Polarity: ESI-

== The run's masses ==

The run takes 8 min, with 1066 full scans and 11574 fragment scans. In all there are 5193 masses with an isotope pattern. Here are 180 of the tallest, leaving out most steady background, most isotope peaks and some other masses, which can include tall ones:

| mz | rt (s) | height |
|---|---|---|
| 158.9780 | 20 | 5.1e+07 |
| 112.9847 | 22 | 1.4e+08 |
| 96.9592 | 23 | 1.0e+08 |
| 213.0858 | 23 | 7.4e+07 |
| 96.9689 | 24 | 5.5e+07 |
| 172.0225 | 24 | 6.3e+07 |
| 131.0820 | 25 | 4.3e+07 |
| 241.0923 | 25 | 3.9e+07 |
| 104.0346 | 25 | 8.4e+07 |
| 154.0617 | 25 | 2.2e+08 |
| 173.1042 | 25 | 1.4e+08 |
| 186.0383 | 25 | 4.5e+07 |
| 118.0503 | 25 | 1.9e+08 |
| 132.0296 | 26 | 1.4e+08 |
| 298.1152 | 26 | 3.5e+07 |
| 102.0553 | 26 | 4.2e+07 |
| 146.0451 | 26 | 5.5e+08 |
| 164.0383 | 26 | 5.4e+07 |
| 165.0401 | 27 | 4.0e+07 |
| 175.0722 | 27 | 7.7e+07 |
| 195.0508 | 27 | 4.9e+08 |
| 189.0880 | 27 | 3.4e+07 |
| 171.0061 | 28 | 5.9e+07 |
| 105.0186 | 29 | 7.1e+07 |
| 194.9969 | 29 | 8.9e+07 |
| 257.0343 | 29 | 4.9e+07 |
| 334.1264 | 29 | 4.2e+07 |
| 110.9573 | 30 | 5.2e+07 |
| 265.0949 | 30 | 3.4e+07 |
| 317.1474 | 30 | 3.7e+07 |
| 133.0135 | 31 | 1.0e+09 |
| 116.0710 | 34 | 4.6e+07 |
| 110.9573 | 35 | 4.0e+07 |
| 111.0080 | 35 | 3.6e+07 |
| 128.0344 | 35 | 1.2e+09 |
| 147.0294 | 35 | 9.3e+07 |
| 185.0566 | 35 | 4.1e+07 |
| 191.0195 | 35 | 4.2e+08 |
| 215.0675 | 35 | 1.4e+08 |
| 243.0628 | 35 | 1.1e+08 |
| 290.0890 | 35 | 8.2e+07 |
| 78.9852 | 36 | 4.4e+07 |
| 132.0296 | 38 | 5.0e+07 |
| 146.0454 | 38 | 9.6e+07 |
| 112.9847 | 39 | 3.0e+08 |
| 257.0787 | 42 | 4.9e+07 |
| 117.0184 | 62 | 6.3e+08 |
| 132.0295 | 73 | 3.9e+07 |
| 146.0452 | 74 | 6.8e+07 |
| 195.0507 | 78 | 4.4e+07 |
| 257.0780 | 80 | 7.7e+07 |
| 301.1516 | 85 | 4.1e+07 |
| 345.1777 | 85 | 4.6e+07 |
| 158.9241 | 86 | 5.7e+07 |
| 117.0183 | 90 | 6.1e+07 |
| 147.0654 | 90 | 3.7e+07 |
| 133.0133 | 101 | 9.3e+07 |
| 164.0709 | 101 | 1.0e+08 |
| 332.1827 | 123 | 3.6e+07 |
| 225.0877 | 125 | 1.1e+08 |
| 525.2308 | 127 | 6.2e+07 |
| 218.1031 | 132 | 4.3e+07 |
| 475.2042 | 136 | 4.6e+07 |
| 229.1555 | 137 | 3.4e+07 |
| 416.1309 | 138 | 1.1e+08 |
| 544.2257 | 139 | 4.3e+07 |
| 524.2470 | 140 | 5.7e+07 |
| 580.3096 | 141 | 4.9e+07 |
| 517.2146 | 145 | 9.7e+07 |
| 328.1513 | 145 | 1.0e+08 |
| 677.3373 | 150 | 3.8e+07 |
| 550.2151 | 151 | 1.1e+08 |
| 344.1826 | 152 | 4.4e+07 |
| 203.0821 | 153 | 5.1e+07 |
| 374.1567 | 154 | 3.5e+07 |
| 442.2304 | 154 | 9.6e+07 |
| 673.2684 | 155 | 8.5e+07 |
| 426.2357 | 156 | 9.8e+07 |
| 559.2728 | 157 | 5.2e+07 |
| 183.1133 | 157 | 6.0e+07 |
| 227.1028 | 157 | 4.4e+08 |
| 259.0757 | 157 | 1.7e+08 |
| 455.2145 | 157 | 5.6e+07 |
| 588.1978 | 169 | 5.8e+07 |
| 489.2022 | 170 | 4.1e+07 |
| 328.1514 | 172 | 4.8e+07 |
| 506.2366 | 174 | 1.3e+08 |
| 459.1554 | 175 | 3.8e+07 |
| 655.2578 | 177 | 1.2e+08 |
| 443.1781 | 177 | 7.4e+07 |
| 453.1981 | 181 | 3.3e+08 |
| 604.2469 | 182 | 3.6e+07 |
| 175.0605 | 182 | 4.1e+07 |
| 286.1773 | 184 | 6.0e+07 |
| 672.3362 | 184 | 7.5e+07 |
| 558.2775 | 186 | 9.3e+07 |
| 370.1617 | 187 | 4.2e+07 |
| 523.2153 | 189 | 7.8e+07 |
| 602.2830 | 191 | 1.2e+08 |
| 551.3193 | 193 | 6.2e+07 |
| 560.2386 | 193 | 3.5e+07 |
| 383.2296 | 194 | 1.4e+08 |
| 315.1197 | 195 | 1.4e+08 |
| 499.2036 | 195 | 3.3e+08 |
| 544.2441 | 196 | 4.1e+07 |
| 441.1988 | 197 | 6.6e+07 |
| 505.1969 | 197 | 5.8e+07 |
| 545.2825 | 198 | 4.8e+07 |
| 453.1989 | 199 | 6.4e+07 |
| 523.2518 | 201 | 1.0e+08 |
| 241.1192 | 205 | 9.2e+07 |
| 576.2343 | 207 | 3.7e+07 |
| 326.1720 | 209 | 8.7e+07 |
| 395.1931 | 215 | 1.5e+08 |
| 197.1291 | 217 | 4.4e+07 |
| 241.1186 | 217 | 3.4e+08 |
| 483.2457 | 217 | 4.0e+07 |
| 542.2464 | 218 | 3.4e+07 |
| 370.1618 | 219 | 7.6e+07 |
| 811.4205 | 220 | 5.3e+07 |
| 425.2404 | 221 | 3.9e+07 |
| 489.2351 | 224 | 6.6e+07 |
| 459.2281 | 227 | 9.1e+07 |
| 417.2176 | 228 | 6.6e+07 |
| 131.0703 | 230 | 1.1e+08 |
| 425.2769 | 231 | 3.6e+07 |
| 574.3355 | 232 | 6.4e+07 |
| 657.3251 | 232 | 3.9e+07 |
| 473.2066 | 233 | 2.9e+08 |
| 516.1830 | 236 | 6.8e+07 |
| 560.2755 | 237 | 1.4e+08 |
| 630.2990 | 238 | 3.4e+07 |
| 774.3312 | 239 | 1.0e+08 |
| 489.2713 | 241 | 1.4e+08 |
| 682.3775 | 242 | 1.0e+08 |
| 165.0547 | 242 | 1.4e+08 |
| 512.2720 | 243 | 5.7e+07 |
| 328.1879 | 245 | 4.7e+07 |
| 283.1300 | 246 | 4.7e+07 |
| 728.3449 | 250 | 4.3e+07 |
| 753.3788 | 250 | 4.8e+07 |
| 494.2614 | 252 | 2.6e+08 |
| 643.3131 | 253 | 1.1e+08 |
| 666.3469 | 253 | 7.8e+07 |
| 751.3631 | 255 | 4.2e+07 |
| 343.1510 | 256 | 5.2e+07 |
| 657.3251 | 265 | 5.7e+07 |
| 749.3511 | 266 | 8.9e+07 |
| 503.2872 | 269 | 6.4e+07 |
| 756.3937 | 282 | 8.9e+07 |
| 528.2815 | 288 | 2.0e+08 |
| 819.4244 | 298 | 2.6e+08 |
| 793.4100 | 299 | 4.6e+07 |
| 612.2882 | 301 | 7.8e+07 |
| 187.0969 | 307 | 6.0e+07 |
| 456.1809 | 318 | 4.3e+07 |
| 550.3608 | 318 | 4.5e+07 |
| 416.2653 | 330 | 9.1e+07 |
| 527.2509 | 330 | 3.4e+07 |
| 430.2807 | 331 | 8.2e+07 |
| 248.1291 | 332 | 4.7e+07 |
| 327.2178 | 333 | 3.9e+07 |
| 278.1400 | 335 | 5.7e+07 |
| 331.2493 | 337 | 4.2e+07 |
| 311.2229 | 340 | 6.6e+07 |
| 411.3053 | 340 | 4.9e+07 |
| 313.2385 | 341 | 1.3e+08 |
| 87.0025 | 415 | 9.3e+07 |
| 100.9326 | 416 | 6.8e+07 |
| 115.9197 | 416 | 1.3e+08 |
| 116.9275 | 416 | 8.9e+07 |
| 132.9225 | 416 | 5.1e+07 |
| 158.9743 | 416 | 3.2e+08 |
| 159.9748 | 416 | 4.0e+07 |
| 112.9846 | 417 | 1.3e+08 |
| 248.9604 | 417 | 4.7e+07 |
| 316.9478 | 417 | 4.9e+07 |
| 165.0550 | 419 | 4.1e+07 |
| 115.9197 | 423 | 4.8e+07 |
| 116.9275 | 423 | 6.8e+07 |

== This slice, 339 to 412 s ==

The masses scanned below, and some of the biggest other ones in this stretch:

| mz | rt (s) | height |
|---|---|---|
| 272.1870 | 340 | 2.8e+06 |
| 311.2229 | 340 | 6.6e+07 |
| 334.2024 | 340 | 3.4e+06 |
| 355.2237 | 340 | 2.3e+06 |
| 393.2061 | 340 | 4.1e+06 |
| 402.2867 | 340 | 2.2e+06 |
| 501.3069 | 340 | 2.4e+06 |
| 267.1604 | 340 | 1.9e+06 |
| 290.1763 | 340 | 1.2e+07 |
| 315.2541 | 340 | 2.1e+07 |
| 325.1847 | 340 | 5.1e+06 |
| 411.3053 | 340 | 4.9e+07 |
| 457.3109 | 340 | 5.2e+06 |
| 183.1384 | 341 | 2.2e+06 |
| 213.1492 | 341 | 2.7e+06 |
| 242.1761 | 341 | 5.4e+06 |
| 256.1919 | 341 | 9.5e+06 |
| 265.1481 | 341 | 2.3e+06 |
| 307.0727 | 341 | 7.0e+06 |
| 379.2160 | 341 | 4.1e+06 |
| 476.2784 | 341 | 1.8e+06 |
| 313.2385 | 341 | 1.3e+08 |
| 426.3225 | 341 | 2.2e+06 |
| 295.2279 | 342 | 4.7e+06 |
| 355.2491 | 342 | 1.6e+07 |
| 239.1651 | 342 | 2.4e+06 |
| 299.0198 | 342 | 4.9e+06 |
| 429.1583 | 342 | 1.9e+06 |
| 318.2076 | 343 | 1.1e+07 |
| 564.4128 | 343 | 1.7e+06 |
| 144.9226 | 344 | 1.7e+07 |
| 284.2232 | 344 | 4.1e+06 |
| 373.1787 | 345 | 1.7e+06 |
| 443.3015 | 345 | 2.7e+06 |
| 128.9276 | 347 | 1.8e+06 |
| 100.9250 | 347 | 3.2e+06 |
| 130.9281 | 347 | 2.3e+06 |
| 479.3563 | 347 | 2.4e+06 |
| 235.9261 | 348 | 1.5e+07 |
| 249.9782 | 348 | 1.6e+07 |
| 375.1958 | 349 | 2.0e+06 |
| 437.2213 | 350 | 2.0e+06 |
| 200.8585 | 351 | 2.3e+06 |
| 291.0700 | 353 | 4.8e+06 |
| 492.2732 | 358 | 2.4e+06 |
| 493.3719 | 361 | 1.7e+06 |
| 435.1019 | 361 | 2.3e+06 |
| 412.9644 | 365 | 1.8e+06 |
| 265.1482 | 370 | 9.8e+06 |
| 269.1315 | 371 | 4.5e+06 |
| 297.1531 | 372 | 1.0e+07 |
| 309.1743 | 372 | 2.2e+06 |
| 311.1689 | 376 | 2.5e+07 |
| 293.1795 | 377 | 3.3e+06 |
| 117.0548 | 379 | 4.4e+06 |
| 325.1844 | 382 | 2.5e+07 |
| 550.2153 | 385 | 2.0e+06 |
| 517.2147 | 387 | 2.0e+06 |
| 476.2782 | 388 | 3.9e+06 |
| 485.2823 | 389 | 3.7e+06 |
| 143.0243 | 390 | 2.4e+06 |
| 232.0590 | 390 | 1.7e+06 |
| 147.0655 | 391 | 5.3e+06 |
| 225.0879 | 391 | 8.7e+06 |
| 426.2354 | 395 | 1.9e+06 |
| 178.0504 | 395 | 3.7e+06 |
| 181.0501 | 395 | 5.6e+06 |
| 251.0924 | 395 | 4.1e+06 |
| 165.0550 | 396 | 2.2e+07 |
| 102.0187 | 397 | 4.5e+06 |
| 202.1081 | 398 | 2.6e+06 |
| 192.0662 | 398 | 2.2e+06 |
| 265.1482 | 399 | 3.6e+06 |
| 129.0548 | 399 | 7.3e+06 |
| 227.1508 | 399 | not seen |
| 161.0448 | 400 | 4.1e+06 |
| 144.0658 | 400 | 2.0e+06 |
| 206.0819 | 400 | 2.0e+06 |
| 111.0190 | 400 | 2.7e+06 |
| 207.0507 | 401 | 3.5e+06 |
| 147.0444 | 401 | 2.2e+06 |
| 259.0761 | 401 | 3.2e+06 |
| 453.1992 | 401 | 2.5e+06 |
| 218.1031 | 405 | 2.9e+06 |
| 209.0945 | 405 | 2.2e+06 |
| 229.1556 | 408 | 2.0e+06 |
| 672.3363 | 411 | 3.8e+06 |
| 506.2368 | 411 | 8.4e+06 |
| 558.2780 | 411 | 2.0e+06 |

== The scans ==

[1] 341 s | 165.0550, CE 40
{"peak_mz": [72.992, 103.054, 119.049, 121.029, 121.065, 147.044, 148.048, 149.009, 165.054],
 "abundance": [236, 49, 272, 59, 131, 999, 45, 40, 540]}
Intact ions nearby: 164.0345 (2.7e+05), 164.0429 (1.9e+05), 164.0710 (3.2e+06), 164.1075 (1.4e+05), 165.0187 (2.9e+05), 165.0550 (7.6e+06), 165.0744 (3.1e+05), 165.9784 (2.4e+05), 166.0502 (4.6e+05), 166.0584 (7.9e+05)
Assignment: Level 2: 3-phenyllactic acid | C9H10O3 | [M-H]- | O=C(O)C(O)Cc1ccccc1 The isomer Tropic acid (O=C(O)C(CO)c1ccccc1) fits about as well. Compound class: Phenylpropanoids and polyketides / Phenylpropanoic acids.
Peak assignments:
72.992 = C2HO3-
103.054 = C8H7-
119.049 = C8H7O-
147.044 = C9H7O2-
165.054 = C9H9O3- precursor

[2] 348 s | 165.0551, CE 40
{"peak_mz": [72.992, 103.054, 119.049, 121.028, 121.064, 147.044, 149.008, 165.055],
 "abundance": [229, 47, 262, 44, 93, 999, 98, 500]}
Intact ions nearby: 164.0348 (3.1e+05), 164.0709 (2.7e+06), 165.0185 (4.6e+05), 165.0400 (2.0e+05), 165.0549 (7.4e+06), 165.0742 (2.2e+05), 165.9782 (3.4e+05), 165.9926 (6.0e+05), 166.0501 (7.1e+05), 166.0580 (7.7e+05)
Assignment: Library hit: 3-phenyllactic acid; C9H10O3; [M-H]-; O=C(O)C(O)Cc1ccccc1. Could also be Tropic acid (O=C(O)C(CO)c1ccccc1). Belongs to Phenylpropanoic acids.
Peak assignments:
72.992 = C2HO3-
103.054 = C8H7-
119.049 = C8H7O-
147.044 = C9H7O2-
165.055 = C9H9O3- precursor

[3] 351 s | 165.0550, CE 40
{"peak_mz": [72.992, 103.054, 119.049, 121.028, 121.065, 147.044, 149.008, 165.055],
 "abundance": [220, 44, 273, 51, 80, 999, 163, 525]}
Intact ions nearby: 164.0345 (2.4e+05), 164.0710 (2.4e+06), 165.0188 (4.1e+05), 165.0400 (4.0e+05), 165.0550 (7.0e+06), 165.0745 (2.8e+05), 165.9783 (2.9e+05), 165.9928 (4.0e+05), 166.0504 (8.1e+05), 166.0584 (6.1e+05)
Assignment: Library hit: 3-phenyllactic acid; C9H10O3; [M-H]-; c1cccc(CC(O)C(=O)O)c1. The spectrum does not separate it from Tropic acid (O=C(O)C(CO)c1ccccc1). Class: Phenylpropanoids and polyketides > Phenylpropanoic acids.
Peak assignments:
72.992 = C2HO3-
103.054 = C8H7-
119.049 = C8H7O-
147.044 = C9H7O2-
165.055 = C9H9O3- precursor

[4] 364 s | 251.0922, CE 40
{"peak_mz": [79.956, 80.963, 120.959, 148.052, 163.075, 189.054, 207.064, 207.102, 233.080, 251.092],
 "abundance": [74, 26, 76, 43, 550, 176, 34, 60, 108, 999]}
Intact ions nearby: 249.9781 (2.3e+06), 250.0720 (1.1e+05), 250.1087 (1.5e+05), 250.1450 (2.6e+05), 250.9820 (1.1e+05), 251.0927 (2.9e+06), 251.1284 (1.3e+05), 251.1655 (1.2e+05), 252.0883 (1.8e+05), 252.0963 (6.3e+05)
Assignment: C13H15O5-; most likely C13H16O5 as [M-H]-. No structure assigned.
Chance of each structure for C13H16O5 [M-H]-:
Dihydrocitrinin, Cc1c(O)c(C(=O)O)c(O)c2c1C(C)C(C)OC2 (0.14)
Cc1c(O)cc2c(c1O)C(=O)OC(CC(C)O)C2 (in silico) (0.05)
not listed (0.81)
Peak assignments:
163.075 = C10H11O2-
189.054 = C11H9O3-
207.064 = C11H11O4-
207.102 = C12H15O3-
233.080 = C13H13O4-
251.092 = C13H15O5- precursor

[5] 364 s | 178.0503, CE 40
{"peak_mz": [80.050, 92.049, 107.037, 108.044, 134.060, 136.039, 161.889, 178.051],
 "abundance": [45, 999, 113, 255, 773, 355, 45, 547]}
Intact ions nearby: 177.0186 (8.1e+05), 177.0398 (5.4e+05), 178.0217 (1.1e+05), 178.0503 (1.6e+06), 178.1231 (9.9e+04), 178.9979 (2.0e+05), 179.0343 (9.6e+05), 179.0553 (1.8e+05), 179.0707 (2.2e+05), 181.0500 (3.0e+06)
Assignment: C9H8NO3-; most likely C9H9NO3 as [M-H]-. No structure assigned.
Chance of each structure for C9H9NO3 [M-H]-:
N-Acetylanthranilic acid, CC(=O)Nc1ccccc1C(=O)O (0.43)
4-Acetamidobenzoic acid, CC(=O)Nc1ccc(C(=O)O)cc1 (0.19)
not listed (0.38)
Peak assignments:
80.050 = C5H6N-
92.049 = C6H6N-
108.044 = C6H6NO-
134.060 = C8H8NO-
136.039 = C7H6NO2-
178.051 = C9H8NO3- precursor

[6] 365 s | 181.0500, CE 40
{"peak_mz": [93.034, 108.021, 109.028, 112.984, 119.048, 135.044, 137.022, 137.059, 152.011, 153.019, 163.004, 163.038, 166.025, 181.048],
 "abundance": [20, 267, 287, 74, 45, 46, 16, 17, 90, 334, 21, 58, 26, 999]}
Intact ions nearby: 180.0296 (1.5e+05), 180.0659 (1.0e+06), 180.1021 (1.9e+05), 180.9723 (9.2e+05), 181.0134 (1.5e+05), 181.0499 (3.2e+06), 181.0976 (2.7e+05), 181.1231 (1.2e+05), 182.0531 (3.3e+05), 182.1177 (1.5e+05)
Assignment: Composition C9H9O4-; not identified further. Likely class: Benzene and substituted derivatives.
Peak assignments:
93.034 = C6H5O-
109.028 = C6H5O2-
119.048 = C8H7O-
135.044 = C8H7O2-
137.022 = C7H5O3-
137.059 = C8H9O2-
153.019 = C7H5O4-
163.038 = C9H7O3-
181.048 = C9H9O4- precursor

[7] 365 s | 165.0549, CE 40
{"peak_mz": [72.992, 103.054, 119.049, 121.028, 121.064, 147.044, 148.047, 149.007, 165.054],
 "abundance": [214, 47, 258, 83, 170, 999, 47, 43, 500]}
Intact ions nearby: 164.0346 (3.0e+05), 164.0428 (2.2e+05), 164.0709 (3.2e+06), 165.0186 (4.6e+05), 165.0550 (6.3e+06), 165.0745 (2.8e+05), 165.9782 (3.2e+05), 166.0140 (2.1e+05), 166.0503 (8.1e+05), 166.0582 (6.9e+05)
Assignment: Putatively 3-phenyllactic acid (C9H10O3, [M-H]-): O=C(O)C(O)Cc1ccccc1 Could also be Tropic acid (O=C(O)C(CO)c1ccccc1). Class: Phenylpropanoids and polyketides / Phenylpropanoic acids.
Peak assignments:
72.992 = C2HO3-
103.054 = C8H7-
119.049 = C8H7O-
147.044 = C9H7O2-
165.054 = C9H9O3- precursor

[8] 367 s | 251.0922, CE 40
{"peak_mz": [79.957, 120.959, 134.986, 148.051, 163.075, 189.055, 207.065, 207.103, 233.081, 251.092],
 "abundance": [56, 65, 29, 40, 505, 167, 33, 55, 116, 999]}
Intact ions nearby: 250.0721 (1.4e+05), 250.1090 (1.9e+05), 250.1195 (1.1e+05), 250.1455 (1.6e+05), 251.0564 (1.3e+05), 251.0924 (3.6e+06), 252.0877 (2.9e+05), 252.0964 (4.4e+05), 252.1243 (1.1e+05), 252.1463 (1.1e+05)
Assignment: C13H15O5-; most likely C13H16O5 as [M-H]-. No structure assigned.
Chance of each structure for C13H16O5 [M-H]-:
Dihydrocitrinin, Cc1c(O)c(C(=O)O)c(O)c2c1C(C)C(C)OC2 (0.14)
Cc1c(O)cc2c(c1O)C(=O)OC(CC(C)O)C2 (in silico) (0.05)
not listed (0.81)
Peak assignments:
163.075 = C10H11O2-
189.055 = C11H9O3-
207.065 = C11H11O4-
233.081 = C13H13O4-
251.092 = C13H15O5- precursor

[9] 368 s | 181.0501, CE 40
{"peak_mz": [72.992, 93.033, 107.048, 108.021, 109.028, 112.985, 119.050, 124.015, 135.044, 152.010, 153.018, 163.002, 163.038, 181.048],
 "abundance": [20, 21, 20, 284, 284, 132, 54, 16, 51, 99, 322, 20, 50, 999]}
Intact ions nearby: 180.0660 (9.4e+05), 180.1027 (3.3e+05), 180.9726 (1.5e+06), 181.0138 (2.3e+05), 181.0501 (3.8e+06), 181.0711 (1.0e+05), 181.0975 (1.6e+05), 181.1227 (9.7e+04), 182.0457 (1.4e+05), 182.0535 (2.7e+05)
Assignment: Composition C9H9O4-; not identified further. Likely class: Benzene and substituted derivatives.
Peak assignments:
72.992 = C2HO3-
93.033 = C6H5O-
107.048 = C7H7O-
109.028 = C6H5O2-
119.050 = C8H7O-
135.044 = C8H7O2-
153.018 = C7H5O4-
163.038 = C9H7O3-
181.048 = C9H9O4- precursor

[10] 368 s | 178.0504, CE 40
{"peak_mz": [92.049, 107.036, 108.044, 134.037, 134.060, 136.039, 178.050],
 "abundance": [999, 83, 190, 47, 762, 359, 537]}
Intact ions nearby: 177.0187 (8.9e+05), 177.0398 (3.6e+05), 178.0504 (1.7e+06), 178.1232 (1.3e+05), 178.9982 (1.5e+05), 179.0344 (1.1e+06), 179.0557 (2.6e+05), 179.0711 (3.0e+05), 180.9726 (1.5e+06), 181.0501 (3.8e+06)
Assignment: C9H8NO3-; most likely C9H9NO3 as [M-H]-. No structure assigned.
Chance of each structure for C9H9NO3 [M-H]-:
N-Acetylanthranilic acid, CC(=O)Nc1ccccc1C(=O)O (0.44)
4-Acetamidobenzoic acid, CC(=O)Nc1ccc(C(=O)O)cc1 (0.19)
not listed (0.37)
Peak assignments:
92.049 = C6H6N-
108.044 = C6H6NO-
134.060 = C8H8NO-
136.039 = C7H6NO2-
178.050 = C9H8NO3- precursor

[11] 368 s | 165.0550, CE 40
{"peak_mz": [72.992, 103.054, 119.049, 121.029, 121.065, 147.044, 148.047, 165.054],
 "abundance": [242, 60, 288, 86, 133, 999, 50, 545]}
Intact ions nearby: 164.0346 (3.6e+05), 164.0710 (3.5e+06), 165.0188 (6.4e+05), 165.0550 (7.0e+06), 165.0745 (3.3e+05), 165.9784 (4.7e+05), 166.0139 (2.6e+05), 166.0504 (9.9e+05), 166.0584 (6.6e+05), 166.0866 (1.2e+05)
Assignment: [M-H]-, C9H10O3, O=C(O)C(O)Cc1ccccc1, 3-phenyllactic acid [level 2] The spectrum does not separate it from Tropic acid (O=C(O)C(CO)c1ccccc1). Compound class: Phenylpropanoids and polyketides / Phenylpropanoic acids.
Peak assignments:
72.992 = C2HO3-
103.054 = C8H7-
119.049 = C8H7O-
147.044 = C9H7O2-
165.054 = C9H9O3- precursor

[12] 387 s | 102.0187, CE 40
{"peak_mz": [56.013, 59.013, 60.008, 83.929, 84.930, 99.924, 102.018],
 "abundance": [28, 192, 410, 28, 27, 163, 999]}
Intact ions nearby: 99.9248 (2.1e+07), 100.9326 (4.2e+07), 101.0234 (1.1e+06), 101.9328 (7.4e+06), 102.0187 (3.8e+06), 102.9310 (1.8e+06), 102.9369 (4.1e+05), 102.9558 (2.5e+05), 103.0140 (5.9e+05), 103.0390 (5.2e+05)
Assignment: Ion formula probably C3H4NO3-. The spectrum may be mixed.
Peak assignments:
56.013 = C2H2NO-
59.013 = C2H3O2-
60.008 = CH2NO2-
102.018 = C3H4NO3- precursor

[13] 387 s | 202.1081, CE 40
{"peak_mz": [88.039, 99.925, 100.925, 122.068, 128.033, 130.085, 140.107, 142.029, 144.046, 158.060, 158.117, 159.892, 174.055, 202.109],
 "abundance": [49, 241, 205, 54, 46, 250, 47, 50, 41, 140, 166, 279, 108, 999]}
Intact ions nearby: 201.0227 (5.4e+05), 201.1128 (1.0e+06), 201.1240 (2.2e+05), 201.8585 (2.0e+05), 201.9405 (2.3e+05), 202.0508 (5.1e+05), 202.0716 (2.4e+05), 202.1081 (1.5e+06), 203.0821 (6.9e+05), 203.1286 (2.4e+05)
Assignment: Losses from the precursor: CO2 to 158.117. Low-mass fragments fit 88.039 C3H6NO2-. No confident formula. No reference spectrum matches.

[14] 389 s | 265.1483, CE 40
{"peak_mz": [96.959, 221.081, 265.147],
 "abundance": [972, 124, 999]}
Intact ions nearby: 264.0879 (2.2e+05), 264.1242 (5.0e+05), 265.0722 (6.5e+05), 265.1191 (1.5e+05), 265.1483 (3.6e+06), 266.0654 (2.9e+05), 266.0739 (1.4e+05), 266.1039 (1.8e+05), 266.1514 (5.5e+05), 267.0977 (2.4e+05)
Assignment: Likely Dodecyl sulfate, CCCCCCCCCCCCOS(=O)(=O)O or a close isomer (C12H26O4S, [M-H]-). Likely class: Organic sulfuric acids and derivatives. A better scan would help confirm this.
Peak assignments:
96.959 = HO4S-
265.147 = C12H25O4S- precursor

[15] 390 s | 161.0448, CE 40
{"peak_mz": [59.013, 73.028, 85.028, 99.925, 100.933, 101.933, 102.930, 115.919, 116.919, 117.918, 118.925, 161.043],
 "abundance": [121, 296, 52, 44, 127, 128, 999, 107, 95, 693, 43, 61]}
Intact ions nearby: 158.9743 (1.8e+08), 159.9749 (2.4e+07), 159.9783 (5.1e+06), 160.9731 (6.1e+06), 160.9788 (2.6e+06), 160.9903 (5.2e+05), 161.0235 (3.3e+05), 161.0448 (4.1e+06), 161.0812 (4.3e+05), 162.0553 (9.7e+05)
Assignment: Ion formula probably C6H9O5-. Much of the strong signal is not assigned to this ion. The spectrum may be mixed.

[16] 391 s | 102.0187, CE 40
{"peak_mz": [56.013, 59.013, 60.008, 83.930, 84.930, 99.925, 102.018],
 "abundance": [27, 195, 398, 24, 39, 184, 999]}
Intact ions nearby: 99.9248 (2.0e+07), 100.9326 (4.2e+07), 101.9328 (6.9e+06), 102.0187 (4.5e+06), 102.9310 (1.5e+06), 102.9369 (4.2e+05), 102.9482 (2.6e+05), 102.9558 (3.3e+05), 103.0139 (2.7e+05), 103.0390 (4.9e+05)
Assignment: Ion formula probably C3H4NO3-. The spectrum may be mixed.
Peak assignments:
56.013 = C2H2NO-
59.013 = C2H3O2-
60.008 = CH2NO2-
102.018 = C3H4NO3- precursor

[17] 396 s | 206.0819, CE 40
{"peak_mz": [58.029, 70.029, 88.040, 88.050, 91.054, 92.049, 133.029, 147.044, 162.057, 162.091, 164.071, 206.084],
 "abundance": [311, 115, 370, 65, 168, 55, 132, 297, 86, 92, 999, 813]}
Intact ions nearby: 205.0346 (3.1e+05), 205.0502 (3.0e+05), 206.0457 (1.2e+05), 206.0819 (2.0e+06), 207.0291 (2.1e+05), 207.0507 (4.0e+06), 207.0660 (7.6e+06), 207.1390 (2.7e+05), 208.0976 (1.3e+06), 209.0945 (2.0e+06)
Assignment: [M-H]- of C11H13NO3. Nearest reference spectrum N-acetylphenylalanine, O=C(C)NC(Cc1ccccc1)C(=O)O; the fit is partial, so an isomer is as likely. (Organic acids and derivatives / Carboxylic acids and derivatives).
Peak assignments:
58.029 = C2H4NO-
70.029 = C3H4NO-
91.054 = C7H7-
147.044 = C9H7O2-
162.091 = C10H12NO-
164.071 = C9H10NO2-

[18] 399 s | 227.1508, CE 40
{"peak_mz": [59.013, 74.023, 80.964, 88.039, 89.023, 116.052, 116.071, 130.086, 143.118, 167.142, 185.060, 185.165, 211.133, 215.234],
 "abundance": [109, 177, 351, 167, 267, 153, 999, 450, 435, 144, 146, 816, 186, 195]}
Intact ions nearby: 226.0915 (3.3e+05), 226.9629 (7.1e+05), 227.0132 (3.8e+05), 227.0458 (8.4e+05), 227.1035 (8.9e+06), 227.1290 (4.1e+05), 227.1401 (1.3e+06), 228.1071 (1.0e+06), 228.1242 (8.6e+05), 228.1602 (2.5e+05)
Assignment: Low-mass fragments fit 116.071 C5H10NO2-, 88.039 C3H6NO2-, 74.023 C2H4NO2-. Often a marker: 74.023 (glycinate); isomers are possible. No confident formula. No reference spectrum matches.

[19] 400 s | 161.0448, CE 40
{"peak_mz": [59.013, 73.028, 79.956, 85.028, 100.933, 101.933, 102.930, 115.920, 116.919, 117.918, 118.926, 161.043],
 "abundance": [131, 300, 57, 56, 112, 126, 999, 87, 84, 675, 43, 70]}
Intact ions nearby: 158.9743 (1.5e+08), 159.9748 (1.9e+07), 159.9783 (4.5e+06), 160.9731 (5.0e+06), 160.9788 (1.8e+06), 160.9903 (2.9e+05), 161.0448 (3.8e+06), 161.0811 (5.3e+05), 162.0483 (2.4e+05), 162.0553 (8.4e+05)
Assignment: Ion formula probably C6H9O5-. Much of the strong signal is not assigned to this ion. The spectrum may be mixed.

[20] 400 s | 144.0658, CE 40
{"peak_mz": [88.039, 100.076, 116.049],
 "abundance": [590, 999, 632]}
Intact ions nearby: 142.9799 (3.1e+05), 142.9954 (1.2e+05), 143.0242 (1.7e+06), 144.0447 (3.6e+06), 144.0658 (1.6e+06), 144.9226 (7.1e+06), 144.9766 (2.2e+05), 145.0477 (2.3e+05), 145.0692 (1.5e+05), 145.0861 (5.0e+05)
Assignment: C6H10NO3-; most likely C6H11NO3 as [M-H]-. No structure assigned. The spectrum may be mixed.
Peak assignments:
88.039 = C3H6NO2-
100.076 = C5H10NO-

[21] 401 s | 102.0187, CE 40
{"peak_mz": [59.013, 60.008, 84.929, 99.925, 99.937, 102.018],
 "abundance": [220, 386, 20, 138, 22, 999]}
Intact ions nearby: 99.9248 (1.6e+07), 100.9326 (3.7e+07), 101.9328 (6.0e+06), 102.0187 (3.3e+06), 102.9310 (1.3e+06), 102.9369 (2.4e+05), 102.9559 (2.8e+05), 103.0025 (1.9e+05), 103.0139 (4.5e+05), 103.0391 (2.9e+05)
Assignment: Ion formula probably C3H4NO3-. The spectrum may be mixed.
Peak assignments:
59.013 = C2H3O2-
60.008 = CH2NO2-
102.018 = C3H4NO3- precursor

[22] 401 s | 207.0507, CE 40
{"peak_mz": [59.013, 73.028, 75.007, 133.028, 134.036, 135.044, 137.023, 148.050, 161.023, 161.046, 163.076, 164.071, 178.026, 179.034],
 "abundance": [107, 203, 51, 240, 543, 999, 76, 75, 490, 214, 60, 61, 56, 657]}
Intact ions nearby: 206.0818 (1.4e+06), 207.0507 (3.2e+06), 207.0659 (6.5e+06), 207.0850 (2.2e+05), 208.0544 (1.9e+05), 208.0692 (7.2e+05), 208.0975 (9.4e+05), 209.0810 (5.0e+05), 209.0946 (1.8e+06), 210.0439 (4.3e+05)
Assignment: Ion formula probably C7H11O7-. Another ion of the same compound would help confirm this. The spectrum may be mixed.

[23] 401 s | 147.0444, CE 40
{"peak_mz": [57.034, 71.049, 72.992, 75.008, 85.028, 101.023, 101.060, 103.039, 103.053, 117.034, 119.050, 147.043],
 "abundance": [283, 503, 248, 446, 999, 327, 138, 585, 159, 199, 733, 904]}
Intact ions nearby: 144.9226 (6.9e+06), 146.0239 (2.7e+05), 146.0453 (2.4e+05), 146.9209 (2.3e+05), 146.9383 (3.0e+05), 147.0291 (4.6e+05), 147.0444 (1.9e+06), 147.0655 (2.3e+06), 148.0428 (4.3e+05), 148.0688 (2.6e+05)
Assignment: Composition C9H7O2-; not identified further. May be an in-source fragment. The spectrum may be mixed.

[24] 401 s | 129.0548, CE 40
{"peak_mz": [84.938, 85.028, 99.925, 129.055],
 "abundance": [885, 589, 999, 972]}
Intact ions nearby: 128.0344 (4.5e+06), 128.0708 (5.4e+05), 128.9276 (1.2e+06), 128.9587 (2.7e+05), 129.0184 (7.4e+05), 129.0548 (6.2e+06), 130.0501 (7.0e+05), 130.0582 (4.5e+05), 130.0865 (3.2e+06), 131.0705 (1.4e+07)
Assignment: Ion formula probably C6H9O3-. Another ion of the same compound would help confirm this.

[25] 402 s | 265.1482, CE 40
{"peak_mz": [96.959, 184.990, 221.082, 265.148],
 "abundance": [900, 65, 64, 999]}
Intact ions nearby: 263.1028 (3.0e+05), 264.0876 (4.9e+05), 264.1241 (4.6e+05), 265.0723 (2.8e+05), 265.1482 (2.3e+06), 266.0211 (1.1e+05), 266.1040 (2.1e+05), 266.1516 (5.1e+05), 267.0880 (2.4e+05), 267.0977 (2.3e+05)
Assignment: Likely Dodecyl sulfate, CCCCCCCCCCCCOS(=O)(=O)O or a close isomer (C12H26O4S, [M-H]-). Likely class: Organic sulfuric acids and derivatives.
Peak assignments:
96.959 = HO4S-
221.082 = C9H17O4S-
265.148 = C12H25O4S- precursor

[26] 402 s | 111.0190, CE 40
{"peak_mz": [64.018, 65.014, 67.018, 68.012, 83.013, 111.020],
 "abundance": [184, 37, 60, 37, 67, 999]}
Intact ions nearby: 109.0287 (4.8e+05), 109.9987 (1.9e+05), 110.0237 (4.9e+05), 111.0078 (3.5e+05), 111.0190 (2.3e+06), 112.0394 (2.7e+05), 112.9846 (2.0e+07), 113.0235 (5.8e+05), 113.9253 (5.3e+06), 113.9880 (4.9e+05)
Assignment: Composition C4H3N2O2-; not identified further.

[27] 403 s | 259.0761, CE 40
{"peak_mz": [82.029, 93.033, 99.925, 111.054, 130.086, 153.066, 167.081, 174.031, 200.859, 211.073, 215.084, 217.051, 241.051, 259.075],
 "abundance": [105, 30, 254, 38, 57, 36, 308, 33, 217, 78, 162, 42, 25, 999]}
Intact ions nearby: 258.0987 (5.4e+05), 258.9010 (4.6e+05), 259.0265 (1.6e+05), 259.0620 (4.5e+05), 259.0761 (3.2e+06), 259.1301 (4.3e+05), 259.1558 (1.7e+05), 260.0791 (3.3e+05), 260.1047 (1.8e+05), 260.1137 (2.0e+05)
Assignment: Ion formula probably C10H15N2O4S-.
Peak assignments:
82.029 = C4H4NO-
93.033 = C6H5O-
130.086 = C6H12NO2-
153.066 = C7H9N2O2-
167.081 = C8H11N2O2-
215.084 = C9H15N2O2S-
217.051 = C9H13O4S-
259.075 = C10H15N2O4S- precursor

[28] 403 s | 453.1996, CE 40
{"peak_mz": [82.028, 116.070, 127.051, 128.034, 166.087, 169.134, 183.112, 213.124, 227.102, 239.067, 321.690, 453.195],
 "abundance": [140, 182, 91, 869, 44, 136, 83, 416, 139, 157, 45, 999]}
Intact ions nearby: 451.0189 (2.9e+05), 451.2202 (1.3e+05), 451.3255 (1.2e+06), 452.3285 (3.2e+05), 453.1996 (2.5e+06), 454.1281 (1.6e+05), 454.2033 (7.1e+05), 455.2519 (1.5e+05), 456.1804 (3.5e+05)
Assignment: Likely magnesium adduct ion: MgC18H36NO8Cl-.

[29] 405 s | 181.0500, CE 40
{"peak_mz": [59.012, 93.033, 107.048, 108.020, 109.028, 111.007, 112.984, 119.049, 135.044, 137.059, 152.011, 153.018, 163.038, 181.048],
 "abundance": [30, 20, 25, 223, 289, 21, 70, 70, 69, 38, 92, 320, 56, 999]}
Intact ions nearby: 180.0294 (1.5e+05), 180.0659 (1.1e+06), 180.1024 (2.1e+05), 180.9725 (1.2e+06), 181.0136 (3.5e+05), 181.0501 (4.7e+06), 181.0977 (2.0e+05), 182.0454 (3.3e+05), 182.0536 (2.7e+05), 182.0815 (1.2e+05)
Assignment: Composition C9H9O4-; not identified further. Likely class: Benzene and substituted derivatives.
Peak assignments:
59.012 = C2H3O2-
93.033 = C6H5O-
107.048 = C7H7O-
109.028 = C6H5O2-
111.007 = C5H3O3-
119.049 = C8H7O-
135.044 = C8H7O2-
137.059 = C8H9O2-
153.018 = C7H5O4-
163.038 = C9H7O3-
181.048 = C9H9O4- precursor

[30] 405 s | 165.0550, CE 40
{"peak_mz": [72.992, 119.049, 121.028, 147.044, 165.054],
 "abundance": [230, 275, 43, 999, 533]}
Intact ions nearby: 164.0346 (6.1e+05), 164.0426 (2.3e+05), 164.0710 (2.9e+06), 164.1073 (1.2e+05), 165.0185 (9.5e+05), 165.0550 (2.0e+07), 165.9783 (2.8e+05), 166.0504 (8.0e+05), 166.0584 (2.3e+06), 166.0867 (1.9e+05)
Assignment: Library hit: 3-phenyllactic acid; C9H10O3; [M-H]-; O=C(O)C(O)Cc1ccccc1. Could also be Tropic acid (O=C(O)C(CO)c1ccccc1). Compound class: Phenylpropanoids and polyketides > Phenylpropanoic acids.
Peak assignments:
72.992 = C2HO3-
119.049 = C8H7O-
147.044 = C9H7O2-
165.054 = C9H9O3- precursor

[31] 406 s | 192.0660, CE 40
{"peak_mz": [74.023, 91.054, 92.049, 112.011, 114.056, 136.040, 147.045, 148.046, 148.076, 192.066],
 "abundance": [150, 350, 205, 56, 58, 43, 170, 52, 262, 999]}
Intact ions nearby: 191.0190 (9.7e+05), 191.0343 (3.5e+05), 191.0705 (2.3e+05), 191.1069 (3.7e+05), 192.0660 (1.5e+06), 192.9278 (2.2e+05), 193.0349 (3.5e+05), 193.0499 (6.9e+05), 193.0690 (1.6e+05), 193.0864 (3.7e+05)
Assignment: Composition C10H10NO3-; not identified further.
Peak assignments:
74.023 = C2H4NO2-
91.054 = C7H7-
92.049 = C6H6N-
136.040 = C7H6NO2-
147.045 = C9H7O2-
148.076 = C9H10NO-
192.066 = C10H10NO3- precursor

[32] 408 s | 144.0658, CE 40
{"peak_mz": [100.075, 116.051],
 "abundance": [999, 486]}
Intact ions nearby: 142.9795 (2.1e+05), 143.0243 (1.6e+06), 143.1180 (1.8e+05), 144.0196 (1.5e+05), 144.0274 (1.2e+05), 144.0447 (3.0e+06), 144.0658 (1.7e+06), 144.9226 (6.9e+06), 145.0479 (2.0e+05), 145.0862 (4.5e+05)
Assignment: Ion formula probably C6H10NO3-. The spectrum may be mixed.
Peak assignments:
100.075 = C5H10NO-

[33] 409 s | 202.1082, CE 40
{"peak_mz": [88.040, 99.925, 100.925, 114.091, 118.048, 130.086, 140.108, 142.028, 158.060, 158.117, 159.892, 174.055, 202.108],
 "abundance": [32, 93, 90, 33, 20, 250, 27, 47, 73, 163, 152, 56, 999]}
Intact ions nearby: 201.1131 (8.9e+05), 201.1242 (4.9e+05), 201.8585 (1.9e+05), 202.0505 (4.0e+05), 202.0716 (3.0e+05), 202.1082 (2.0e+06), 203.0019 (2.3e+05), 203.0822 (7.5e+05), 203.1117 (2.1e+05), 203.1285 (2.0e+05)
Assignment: Composition C9H16NO4-; not identified further.

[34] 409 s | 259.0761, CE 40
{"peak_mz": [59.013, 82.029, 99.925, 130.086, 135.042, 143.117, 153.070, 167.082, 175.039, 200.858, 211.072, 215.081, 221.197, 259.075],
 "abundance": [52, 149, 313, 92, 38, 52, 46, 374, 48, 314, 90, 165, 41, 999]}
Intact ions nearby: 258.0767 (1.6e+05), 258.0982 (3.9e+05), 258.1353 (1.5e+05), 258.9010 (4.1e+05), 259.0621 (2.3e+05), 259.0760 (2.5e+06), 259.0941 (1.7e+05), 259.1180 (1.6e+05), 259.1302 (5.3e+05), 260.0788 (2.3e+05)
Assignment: Ion formula probably C10H15N2O4S-.

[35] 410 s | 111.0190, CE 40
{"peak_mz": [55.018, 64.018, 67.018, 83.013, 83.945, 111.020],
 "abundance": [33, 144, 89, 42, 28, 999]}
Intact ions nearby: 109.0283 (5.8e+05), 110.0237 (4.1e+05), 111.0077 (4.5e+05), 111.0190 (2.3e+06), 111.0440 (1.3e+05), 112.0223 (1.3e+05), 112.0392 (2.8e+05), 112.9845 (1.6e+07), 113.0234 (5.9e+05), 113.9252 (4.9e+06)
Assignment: Ion formula probably C4H3N2O2-.

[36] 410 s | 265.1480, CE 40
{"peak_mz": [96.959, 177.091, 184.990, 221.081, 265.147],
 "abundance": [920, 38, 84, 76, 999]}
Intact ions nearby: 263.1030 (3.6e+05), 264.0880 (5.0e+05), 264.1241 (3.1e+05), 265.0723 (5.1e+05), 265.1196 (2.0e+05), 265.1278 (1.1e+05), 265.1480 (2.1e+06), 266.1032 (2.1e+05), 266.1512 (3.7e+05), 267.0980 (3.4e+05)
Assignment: Likely Dodecyl sulfate, CCCCCCCCCCCCOS(=O)(=O)O or a close isomer (C12H26O4S, [M-H]-). Likely class: Organic sulfuric acids and derivatives.
Peak assignments:
96.959 = HO4S-
265.147 = C12H25O4S- precursor

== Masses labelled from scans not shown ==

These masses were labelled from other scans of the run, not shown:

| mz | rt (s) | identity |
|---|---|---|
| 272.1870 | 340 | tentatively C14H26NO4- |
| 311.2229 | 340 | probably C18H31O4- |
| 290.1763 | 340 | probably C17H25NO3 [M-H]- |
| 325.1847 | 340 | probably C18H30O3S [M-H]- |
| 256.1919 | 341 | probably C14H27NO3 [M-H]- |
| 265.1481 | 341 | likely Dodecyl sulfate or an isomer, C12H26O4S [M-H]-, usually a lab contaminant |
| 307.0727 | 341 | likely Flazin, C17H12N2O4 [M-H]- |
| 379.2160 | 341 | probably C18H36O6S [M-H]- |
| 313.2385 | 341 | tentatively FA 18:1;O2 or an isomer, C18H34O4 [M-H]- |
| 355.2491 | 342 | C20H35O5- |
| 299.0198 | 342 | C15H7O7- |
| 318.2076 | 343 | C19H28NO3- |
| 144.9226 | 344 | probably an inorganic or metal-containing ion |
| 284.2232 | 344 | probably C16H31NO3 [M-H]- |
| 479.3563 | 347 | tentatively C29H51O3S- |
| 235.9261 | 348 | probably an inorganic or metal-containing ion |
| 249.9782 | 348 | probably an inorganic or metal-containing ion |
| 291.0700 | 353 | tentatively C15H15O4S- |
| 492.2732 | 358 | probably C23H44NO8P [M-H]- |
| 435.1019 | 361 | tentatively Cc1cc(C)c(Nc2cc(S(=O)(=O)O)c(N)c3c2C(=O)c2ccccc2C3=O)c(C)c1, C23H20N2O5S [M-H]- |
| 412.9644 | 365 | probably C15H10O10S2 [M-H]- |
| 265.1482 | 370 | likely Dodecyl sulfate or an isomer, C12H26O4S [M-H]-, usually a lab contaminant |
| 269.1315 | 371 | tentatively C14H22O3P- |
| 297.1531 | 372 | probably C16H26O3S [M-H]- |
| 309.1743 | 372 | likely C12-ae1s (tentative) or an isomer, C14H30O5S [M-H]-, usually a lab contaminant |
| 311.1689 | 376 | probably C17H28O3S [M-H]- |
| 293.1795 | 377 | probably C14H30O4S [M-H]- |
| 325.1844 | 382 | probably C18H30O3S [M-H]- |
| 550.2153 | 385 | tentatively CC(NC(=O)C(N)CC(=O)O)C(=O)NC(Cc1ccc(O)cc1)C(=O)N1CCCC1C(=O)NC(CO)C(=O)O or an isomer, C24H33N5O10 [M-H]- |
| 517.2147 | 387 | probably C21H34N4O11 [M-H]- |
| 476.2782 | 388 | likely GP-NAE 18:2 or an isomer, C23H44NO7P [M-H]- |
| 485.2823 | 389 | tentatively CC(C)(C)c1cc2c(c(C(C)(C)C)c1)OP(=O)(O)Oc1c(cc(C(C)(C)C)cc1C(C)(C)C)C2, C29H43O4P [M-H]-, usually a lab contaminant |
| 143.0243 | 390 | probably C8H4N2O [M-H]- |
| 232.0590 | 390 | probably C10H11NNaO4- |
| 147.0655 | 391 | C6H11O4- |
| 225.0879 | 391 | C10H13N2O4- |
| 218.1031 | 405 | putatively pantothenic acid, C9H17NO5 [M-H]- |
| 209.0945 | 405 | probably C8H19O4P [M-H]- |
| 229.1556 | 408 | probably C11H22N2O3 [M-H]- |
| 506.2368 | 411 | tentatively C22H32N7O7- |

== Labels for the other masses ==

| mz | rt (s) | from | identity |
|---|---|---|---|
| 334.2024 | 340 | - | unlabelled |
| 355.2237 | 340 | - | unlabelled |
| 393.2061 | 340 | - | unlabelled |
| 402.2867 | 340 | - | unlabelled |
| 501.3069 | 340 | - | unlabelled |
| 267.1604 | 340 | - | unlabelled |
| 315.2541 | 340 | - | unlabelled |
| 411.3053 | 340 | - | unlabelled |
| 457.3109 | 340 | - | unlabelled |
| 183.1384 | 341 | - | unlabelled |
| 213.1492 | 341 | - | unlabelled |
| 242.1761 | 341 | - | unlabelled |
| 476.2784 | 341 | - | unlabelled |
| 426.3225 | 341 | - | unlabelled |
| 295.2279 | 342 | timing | probably [M-H-H2O]- of the molecule that gives 313.2385 (tentatively FA 18:1;O2 or an isomer) |
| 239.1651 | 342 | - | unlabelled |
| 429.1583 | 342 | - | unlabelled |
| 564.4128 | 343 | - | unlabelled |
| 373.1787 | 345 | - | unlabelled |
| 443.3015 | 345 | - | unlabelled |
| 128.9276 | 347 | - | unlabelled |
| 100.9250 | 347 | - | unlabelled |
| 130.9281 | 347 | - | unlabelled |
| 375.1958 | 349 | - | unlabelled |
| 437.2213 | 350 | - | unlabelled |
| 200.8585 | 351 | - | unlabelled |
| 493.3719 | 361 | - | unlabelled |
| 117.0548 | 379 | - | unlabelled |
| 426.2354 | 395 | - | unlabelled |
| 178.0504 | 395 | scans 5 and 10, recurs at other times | probably C9H9NO3 [M-H]- (perhaps background, or a peak's tail) |
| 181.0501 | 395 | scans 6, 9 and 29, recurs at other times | C9H9O4- (perhaps background, or a peak's tail) |
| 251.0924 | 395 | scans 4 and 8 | probably C13H16O5 [M-H]- |
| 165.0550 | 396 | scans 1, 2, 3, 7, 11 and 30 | putatively 3-phenyllactic acid or an isomer, C9H10O3 [M-H]- |
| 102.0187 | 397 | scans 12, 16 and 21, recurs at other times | tentatively C3H4NO3- (the spectrum may be mixed) (perhaps background, or a peak's tail) |
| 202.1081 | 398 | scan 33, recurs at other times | probably C9H16NO4- (perhaps background, or a peak's tail) |
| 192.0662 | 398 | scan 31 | C10H10NO3- |
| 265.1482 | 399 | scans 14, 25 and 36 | likely Dodecyl sulfate or an isomer, C12H26O4S [M-H]-, usually a lab contaminant |
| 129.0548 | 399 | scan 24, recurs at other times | tentatively C6H9O3- (perhaps background, or a peak's tail) |
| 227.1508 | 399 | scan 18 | unlabelled |
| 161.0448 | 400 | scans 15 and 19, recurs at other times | tentatively C6H9O5- (the spectrum may be mixed) (perhaps background, or a peak's tail) |
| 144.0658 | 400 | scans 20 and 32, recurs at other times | probably C6H11NO3 [M-H]- (the spectrum may be mixed) (perhaps background, or a peak's tail) |
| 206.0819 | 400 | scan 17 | tentatively N-acetylphenylalanine or an isomer, C11H13NO3 [M-H]- |
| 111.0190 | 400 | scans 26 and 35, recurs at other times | probably C4H3N2O2- (perhaps background, or a peak's tail) |
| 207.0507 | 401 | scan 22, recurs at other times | tentatively C7H11O7- (the spectrum may be mixed) (perhaps background, or a peak's tail) |
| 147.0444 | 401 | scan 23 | probably C9H7O2- (the spectrum may be mixed) |
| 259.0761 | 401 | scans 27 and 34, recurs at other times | tentatively C10H15N2O4S- (perhaps background, or a peak's tail) |
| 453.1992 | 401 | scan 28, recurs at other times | probably a magnesium adduct ion (perhaps background, or a peak's tail) |
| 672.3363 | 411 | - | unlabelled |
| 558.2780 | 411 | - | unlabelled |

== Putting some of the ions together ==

- At 341 s, 2 masses probably come from one molecule, tentatively FA 18:1;O2 or an isomer (C18H34O4): 313.2385 [M-H]- and 295.2279 [M-H-H2O]-.